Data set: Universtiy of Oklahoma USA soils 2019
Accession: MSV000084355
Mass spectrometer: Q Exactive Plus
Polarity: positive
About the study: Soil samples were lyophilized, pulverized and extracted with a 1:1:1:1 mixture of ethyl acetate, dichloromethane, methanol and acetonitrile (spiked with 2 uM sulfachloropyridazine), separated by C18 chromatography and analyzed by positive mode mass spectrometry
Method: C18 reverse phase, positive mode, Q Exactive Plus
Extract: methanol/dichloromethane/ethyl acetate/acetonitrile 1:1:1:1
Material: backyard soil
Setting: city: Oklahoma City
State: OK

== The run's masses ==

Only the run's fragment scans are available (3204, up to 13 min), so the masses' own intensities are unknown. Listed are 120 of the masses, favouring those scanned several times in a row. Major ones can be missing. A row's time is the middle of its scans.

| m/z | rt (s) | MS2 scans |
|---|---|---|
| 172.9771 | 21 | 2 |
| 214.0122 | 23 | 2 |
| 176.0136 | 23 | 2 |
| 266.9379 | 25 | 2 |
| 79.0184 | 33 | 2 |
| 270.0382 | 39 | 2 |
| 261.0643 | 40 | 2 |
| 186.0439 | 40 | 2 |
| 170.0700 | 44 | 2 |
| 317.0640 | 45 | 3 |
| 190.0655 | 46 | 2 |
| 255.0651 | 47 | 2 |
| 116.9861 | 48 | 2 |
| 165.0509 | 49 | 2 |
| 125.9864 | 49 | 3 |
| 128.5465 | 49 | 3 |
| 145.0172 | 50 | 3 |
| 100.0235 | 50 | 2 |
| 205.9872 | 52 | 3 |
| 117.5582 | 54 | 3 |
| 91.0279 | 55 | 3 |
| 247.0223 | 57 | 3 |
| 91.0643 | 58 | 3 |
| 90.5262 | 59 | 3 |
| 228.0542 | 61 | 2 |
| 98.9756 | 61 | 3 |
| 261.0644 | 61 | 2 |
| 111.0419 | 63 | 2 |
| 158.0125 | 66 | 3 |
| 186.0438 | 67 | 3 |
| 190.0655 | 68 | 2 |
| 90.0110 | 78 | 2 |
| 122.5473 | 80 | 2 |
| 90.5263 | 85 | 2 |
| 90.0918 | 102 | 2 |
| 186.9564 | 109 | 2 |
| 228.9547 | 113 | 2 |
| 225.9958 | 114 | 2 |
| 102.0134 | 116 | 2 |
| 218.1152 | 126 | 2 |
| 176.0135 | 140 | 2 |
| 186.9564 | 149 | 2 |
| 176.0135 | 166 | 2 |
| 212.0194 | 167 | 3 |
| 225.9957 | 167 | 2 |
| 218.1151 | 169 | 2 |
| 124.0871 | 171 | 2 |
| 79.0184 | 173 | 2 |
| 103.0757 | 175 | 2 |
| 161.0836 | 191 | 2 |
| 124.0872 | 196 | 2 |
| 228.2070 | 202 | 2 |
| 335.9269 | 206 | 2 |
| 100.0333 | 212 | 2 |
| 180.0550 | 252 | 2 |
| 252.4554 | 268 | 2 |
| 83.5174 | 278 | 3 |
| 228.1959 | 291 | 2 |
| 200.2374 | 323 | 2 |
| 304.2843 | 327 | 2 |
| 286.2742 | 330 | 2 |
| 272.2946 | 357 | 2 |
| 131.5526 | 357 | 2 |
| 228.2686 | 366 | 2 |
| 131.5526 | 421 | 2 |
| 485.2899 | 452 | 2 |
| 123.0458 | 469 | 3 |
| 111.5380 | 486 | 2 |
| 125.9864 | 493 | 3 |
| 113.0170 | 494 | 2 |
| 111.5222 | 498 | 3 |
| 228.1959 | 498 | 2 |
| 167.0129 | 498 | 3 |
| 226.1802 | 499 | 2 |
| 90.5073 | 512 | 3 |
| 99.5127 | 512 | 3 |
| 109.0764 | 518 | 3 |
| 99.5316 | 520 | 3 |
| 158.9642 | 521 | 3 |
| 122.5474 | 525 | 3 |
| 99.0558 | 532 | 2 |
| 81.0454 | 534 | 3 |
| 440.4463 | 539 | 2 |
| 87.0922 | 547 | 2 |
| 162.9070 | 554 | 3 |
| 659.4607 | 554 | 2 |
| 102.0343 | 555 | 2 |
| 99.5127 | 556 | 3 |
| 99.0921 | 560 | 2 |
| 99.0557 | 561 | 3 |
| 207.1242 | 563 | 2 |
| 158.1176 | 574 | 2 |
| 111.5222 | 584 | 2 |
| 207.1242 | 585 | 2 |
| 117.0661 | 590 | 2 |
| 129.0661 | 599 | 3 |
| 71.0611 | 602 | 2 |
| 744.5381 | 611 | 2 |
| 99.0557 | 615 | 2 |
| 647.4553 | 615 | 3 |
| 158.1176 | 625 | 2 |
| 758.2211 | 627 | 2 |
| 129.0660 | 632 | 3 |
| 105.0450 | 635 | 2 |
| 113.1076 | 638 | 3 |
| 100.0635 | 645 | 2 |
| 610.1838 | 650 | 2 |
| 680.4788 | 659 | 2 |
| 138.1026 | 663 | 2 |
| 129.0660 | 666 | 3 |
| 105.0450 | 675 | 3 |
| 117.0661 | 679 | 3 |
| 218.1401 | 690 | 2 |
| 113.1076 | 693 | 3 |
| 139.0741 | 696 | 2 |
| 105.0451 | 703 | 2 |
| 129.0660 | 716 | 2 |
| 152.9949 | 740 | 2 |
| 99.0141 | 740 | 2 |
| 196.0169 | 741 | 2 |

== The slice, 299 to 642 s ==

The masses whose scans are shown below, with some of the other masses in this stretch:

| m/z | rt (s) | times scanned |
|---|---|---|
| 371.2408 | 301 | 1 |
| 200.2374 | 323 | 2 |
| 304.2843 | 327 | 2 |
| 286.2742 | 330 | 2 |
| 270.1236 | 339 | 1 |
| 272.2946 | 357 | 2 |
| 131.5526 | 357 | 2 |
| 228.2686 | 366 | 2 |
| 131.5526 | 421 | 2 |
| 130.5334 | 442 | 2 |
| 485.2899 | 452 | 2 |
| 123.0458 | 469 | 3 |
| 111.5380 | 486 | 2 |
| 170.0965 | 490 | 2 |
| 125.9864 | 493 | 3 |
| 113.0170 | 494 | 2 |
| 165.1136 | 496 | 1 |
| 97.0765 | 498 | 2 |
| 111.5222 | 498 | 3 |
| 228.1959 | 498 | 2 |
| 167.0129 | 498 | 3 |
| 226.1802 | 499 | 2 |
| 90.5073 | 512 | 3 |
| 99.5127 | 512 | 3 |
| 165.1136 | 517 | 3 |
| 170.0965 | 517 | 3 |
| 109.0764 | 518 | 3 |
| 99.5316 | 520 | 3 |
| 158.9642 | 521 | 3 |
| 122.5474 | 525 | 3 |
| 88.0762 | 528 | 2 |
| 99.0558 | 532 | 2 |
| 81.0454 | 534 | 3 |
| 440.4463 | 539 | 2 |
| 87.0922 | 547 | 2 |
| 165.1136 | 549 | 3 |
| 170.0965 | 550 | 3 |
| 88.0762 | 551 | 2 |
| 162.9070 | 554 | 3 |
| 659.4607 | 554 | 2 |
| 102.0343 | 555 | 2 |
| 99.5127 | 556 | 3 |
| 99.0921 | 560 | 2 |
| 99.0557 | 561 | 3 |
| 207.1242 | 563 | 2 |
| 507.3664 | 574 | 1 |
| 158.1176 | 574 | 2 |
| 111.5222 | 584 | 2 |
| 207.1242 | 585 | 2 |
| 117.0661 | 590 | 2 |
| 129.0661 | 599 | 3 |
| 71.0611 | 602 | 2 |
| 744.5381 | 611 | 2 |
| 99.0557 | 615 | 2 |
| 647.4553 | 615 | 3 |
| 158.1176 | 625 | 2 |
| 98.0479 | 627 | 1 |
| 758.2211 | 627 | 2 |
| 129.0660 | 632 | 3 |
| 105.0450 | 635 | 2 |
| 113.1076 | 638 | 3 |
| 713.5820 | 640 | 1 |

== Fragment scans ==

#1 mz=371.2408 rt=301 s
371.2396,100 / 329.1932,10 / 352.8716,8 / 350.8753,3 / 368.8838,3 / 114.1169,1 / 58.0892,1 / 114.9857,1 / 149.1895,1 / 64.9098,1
Ion formula probably C18H36NaO6+.

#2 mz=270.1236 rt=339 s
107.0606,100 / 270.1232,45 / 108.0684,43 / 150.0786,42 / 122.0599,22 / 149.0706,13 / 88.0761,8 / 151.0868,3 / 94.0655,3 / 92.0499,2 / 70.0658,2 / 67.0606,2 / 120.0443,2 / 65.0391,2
Likely formula C15H15N3O2 ([M+H]+, ion C15H16N3O2+).
Peak assignments: 88.0761 = C4H10NO+; 107.0606 = C6H7N2+; 108.0684 = C6H8N2+•; 122.0599 = C7H8NO+; 149.0706 = C8H9N2O+; 150.0786 = C8H10N2O+•; 270.1232 = C15H16N3O2+ precursor
Ranked candidates for C15H15N3O2 [M+H]+: Disperse Yellow 3, CC(=O)Nc1ccc(N=Nc2cc(C)ccc2O)cc1: 26%; not listed: 74%

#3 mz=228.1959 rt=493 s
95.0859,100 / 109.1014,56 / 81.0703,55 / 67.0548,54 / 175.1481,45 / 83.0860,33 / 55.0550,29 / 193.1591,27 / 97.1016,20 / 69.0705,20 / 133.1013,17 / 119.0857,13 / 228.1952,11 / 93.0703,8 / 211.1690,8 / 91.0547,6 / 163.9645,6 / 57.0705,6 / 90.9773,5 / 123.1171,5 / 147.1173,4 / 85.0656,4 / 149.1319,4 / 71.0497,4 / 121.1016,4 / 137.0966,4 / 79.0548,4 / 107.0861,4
Ion formula C13H26NO2+; adduct and structure open.
Peak assignments: 55.0550 = C4H7+; 57.0705 = C4H9+; 67.0548 = C5H7+; 69.0705 = C5H9+; 71.0497 = C4H7O+; 81.0703 = C6H9+; 83.0860 = C6H11+; 85.0656 = C5H9O+; 91.0547 = C7H7+; 93.0703 = C7H9+; 95.0859 = C7H11+; 97.1016 = C7H13+; 109.1014 = C8H13+; 119.0857 = C9H11+; 121.1016 = C9H13+; 123.1171 = C9H15+; 133.1013 = C10H13+; 147.1173 = C11H15+; 149.1319 = C11H17+; 175.1481 = C13H19+ loss of 2 H2O + NH3; 193.1591 = C13H21O+ loss of H2O + NH3; 211.1690 = C13H23O2+ loss of NH3; 228.1952 = C13H26NO2+ precursor

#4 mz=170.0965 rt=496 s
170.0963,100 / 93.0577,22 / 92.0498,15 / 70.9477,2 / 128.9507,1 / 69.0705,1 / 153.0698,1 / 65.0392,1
Ion formula C12H12N+; adduct and structure open. Class: Benzene and substituted derivatives.
Peak assignments: 92.0498 = C6H6N+ loss of C6H6; 93.0577 = C6H7N+•; 153.0698 = C12H9+ loss of NH3; 170.0963 = C12H12N+ precursor

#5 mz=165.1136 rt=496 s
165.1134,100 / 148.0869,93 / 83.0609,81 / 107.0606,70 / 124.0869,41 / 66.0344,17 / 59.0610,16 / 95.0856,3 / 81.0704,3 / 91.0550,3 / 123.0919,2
Ion formula C8H13N4+; adduct and structure open.
Peak assignments: 59.0610 = C2H7N2+; 66.0344 = C4H4N+ loss of C4H9N3; 83.0609 = C4H7N2+ loss of C4H6N2; 107.0606 = C6H7N2+ loss of C2H6N2; 124.0869 = C6H10N3+ loss of C2H3N; 148.0869 = C8H10N3+ loss of NH3; 165.1134 = C8H13N4+ precursor

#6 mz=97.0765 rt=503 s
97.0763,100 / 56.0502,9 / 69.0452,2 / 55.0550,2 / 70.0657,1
Ion formula C5H9N2+; adduct and structure open. Class: Azoles.
Peak assignments: 55.0550 = C4H7+ loss of CH2N2; 56.0502 = C3H6N+ loss of C2H3N; 69.0452 = C3H5N2+ loss of C2H4; 70.0657 = C4H8N+ loss of HCN; 97.0763 = C5H9N2+ precursor

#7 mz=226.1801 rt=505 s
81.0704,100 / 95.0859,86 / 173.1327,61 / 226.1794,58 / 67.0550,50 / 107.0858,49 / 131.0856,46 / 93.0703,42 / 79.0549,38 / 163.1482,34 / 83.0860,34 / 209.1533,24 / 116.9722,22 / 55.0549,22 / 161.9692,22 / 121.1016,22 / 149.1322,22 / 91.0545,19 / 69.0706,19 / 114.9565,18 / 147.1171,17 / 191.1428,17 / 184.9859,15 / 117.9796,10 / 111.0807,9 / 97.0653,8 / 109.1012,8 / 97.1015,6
Ion formula C13H24NO2+; adduct and structure open.
Peak assignments: 55.0549 = C4H7+; 67.0550 = C5H7+; 69.0706 = C5H9+; 79.0549 = C6H7+; 81.0704 = C6H9+; 83.0860 = C6H11+; 91.0545 = C7H7+; 93.0703 = C7H9+; 95.0859 = C7H11+; 97.0653 = C6H9O+; 97.1015 = C7H13+; 107.0858 = C8H11+; 109.1012 = C8H13+; 111.0807 = C7H11O+; 121.1016 = C9H13+; 131.0856 = C10H11+; 147.1171 = C11H15+; 149.1322 = C11H17+ loss of C2H7NO2; 163.1482 = C12H19+ loss of CH5NO2; 173.1327 = C13H17+ loss of 2 H2O + NH3; 191.1428 = C13H19O+ loss of H2O + NH3; 209.1533 = C13H21O2+ loss of NH3; 226.1794 = C13H24NO2+ precursor

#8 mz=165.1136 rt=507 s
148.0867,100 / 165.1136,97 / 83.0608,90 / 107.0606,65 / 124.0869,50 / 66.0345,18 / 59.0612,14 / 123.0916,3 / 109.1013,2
Ion formula C8H13N4+; adduct and structure open.
Peak assignments: 59.0612 = C2H7N2+; 66.0345 = C4H4N+ loss of C4H9N3; 83.0608 = C4H7N2+ loss of C4H6N2; 107.0606 = C6H7N2+ loss of C2H6N2; 124.0869 = C6H10N3+ loss of C2H3N; 148.0867 = C8H10N3+ loss of NH3; 165.1136 = C8H13N4+ precursor

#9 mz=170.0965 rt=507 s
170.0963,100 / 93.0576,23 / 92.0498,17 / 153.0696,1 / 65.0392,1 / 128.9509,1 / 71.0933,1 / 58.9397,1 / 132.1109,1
Ion formula C12H12N+; adduct and structure open. Class: Benzene and substituted derivatives.
Peak assignments: 92.0498 = C6H6N+ loss of C6H6; 93.0576 = C6H7N+•; 170.0963 = C12H12N+ precursor

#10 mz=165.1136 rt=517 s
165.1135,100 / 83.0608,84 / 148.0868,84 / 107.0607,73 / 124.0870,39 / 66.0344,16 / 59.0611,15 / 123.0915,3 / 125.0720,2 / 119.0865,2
Ion formula C8H13N4+; adduct and structure open.
Peak assignments: 59.0611 = C2H7N2+; 66.0344 = C4H4N+ loss of C4H9N3; 83.0608 = C4H7N2+ loss of C4H6N2; 107.0607 = C6H7N2+ loss of C2H6N2; 124.0870 = C6H10N3+ loss of C2H3N; 148.0868 = C8H10N3+ loss of NH3; 165.1135 = C8H13N4+ precursor

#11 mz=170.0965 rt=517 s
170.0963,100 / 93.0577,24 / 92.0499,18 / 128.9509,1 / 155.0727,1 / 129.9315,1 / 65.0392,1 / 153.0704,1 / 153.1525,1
Ion formula C12H12N+; adduct and structure open.
Peak assignments: 92.0499 = C6H6N+ loss of C6H6; 93.0577 = C6H7N+•; 170.0963 = C12H12N+ precursor

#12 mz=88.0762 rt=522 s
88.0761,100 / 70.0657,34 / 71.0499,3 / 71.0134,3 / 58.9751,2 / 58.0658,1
Ion formula C4H10NO+; adduct and structure open.
Peak assignments: 58.0658 = C3H8N+ loss of CH2O; 70.0657 = C4H8N+ loss of H2O; 71.0499 = C4H7O+ loss of NH3; 88.0761 = C4H10NO+ precursor
Ranked candidates for C4H9NO [M+H]+: 3-methylazetidin-2-ol, CC1CNC1O: 27%; 3-aminobut-3-en-2-ol, C=C(N)C(C)O: 9%; (1-methylaziridin-2-yl)methanol, CN1CC1CO: 7%; 2-(1-Aziridinyl)ethanol, OCCN1CC1: 6%; not listed: 51%

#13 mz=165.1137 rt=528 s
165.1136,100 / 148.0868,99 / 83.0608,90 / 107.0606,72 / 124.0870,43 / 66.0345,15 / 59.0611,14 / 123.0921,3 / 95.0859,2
Ion formula C8H13N4+; adduct and structure open.
Peak assignments: 59.0611 = C2H7N2+; 66.0345 = C4H4N+ loss of C4H9N3; 83.0608 = C4H7N2+ loss of C4H6N2; 107.0606 = C6H7N2+ loss of C2H6N2; 124.0870 = C6H10N3+ loss of C2H3N; 148.0868 = C8H10N3+ loss of NH3; 165.1136 = C8H13N4+ precursor

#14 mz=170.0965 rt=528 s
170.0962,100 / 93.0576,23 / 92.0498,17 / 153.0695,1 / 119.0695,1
Ion formula C12H12N+; adduct and structure open. Class: Benzene and substituted derivatives.
Peak assignments: 92.0498 = C6H6N+ loss of C6H6; 93.0576 = C6H7N+•; 170.0962 = C12H12N+ precursor

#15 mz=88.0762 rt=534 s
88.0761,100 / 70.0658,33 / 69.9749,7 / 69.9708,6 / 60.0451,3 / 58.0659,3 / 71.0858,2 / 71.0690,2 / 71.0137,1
Likely formula C4H9NO ([M+H]+, ion C4H10NO+).
Peak assignments: 58.0659 = C3H8N+ loss of CH2O; 60.0451 = C2H6NO+ loss of C2H4; 70.0658 = C4H8N+ loss of H2O; 88.0761 = C4H10NO+ precursor
Ranked candidates for C4H9NO [M+H]+: Morpholine, C1COCCN1: 41%; 2-(1-Aziridinyl)ethanol, OCCN1CC1: 5%; not listed: 54%

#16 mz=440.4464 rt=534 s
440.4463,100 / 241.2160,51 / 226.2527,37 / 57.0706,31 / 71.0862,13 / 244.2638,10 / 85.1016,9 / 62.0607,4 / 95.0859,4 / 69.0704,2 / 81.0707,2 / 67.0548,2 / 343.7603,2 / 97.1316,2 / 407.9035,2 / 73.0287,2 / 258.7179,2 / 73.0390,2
Likely formula C28H57NO2 ([M+H]+, ion C28H58NO2+).
Peak assignments: 57.0706 = C4H9+; 62.0607 = C2H8NO+; 69.0704 = C5H9+; 71.0862 = C5H11+; 81.0707 = C6H9+; 85.1016 = C6H13+; 95.0859 = C7H11+; 226.2527 = C15H32N+; 241.2160 = C15H29O2+; 244.2638 = C15H34NO+; 440.4463 = C28H58NO2+ precursor

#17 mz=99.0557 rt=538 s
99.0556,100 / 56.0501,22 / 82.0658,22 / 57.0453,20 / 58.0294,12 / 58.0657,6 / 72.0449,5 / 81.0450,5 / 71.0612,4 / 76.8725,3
Ion formula C4H7N2O+; adduct and structure open.
Peak assignments: 56.0501 = C3H6N+ loss of HNCO; 57.0453 = C2H5N2+ loss of C2H2O; 58.0294 = C2H4NO+ loss of C2H3N; 71.0612 = C3H7N2+ loss of CO; 72.0449 = C3H6NO+ loss of HCN; 81.0450 = C4H5N2+ loss of H2O; 99.0556 = C4H7N2O+ precursor

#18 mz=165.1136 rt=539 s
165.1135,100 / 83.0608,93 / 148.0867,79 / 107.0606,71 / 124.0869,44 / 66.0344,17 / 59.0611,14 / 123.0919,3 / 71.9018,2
Ion formula C8H13N4+; adduct and structure open.
Peak assignments: 59.0611 = C2H7N2+; 66.0344 = C4H4N+ loss of C4H9N3; 83.0608 = C4H7N2+ loss of C4H6N2; 107.0606 = C6H7N2+ loss of C2H6N2; 124.0869 = C6H10N3+ loss of C2H3N; 148.0867 = C8H10N3+ loss of NH3; 165.1135 = C8H13N4+ precursor

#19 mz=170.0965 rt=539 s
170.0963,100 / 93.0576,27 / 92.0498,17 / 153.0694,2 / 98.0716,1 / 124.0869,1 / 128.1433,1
Ion formula C12H12N+; adduct and structure open.
Peak assignments: 92.0498 = C6H6N+ loss of C6H6; 93.0576 = C6H7N+•; 153.0694 = C12H9+ loss of NH3; 170.0963 = C12H12N+ precursor

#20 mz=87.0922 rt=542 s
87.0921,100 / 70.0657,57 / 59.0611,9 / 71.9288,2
Ion formula C4H11N2+; adduct and structure open.
Peak assignments: 59.0611 = C2H7N2+ loss of C2H4; 70.0657 = C4H8N+ loss of NH3; 87.0921 = C4H11N2+ precursor

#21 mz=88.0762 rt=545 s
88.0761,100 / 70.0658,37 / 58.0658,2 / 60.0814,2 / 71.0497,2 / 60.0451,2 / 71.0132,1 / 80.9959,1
Likely formula C4H9NO ([M+H]+, ion C4H10NO+).
Peak assignments: 58.0658 = C3H8N+ loss of CH2O; 60.0451 = C2H6NO+ loss of C2H4; 60.0814 = C3H10N+ loss of CO; 70.0658 = C4H8N+ loss of H2O; 71.0497 = C4H7O+ loss of NH3; 88.0761 = C4H10NO+ precursor
Ranked candidates for C4H9NO [M+H]+: 2-methylazetidin-2-ol, CC1(O)CCN1: 6%; 3-aminobut-3-en-2-ol, C=C(N)C(C)O: 5%; 1-imino-2-methylpropan-2-ol, CC(C)(O)C=N: 3%; not listed: 86%

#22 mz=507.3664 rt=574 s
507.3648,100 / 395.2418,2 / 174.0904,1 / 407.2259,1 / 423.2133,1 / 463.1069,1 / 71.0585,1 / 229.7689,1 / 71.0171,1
Ion formula probably C28H52NaO6+.

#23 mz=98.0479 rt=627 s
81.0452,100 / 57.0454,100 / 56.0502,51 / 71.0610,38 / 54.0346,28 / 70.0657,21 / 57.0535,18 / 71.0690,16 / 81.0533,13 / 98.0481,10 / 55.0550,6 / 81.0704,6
Fragments with one fitting formula: 81.0452 C4H5N2+, 57.0454 C2H5N2+, 56.0502 C3H6N+, 54.0346 C3H4N+.

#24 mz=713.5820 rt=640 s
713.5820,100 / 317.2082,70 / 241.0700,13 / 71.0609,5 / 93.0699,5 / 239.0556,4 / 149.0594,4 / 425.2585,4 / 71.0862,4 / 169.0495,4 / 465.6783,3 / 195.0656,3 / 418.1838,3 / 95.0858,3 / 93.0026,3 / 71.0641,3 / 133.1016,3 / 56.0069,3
Fragments with one fitting formula: 93.0699 C7H9+, 71.0862 C5H11+, 71.0609 C3H7N2+.

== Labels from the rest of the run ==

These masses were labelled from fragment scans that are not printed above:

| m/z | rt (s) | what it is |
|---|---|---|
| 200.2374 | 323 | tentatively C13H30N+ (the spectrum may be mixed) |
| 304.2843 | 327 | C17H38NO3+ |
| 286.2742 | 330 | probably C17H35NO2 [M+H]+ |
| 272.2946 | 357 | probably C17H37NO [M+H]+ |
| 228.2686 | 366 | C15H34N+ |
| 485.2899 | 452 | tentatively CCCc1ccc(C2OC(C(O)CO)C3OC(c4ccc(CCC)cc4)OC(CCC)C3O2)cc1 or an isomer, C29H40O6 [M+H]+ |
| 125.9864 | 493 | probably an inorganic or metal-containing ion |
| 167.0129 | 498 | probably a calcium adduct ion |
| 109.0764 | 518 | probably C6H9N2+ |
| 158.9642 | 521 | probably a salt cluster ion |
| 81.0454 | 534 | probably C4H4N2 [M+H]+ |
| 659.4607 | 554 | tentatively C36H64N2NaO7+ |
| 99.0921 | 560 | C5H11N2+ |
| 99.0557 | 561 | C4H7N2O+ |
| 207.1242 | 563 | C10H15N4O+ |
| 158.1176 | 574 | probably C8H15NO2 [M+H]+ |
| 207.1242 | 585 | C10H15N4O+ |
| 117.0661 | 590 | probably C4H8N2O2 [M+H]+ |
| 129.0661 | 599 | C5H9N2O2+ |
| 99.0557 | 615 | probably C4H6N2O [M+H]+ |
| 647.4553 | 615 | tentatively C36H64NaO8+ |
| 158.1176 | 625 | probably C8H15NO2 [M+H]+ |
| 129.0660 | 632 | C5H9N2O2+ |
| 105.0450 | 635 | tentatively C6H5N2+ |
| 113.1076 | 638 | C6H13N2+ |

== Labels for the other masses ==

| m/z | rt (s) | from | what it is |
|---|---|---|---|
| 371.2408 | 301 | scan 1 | tentatively C18H36NaO6+ |
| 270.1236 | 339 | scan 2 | probably C15H15N3O2 [M+H]+ |
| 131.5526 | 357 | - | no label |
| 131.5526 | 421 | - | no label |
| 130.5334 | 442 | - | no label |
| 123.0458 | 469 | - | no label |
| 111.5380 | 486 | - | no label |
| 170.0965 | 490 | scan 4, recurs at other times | C12H12N+ (perhaps background, or a peak's tail) |
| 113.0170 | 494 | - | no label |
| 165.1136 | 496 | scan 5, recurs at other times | C8H13N4+ (perhaps background, or a peak's tail) |
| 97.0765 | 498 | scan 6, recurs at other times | C5H9N2+ (perhaps background, or a peak's tail) |
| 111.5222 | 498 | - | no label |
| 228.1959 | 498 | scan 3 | C13H26NO2+ |
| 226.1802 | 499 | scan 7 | C13H24NO2+ |
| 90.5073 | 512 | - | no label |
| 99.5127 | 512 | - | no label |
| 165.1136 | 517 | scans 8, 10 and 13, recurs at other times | C8H13N4+ (perhaps background, or a peak's tail) |
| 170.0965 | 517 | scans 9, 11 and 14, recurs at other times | C12H12N+ (perhaps background, or a peak's tail) |
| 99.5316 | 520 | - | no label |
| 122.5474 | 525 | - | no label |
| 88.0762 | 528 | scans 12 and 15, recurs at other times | probably C4H9NO [M+H]+ (perhaps background, or a peak's tail) |
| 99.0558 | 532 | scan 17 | C4H7N2O+ |
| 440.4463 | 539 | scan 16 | probably C28H57NO2 [M+H]+ |
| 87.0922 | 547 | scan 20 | C4H11N2+ |
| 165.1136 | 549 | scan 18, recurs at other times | C8H13N4+ (perhaps background, or a peak's tail) |
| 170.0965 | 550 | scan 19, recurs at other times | C12H12N+ (perhaps background, or a peak's tail) |
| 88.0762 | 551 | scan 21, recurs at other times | probably C4H9NO [M+H]+ (perhaps background, or a peak's tail) |
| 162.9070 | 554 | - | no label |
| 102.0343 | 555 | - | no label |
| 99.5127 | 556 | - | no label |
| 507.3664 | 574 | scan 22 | tentatively C28H52NaO6+ |
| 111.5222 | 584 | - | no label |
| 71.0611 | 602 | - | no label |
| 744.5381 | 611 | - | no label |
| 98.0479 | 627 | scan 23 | no label |
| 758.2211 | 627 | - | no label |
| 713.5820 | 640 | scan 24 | no label |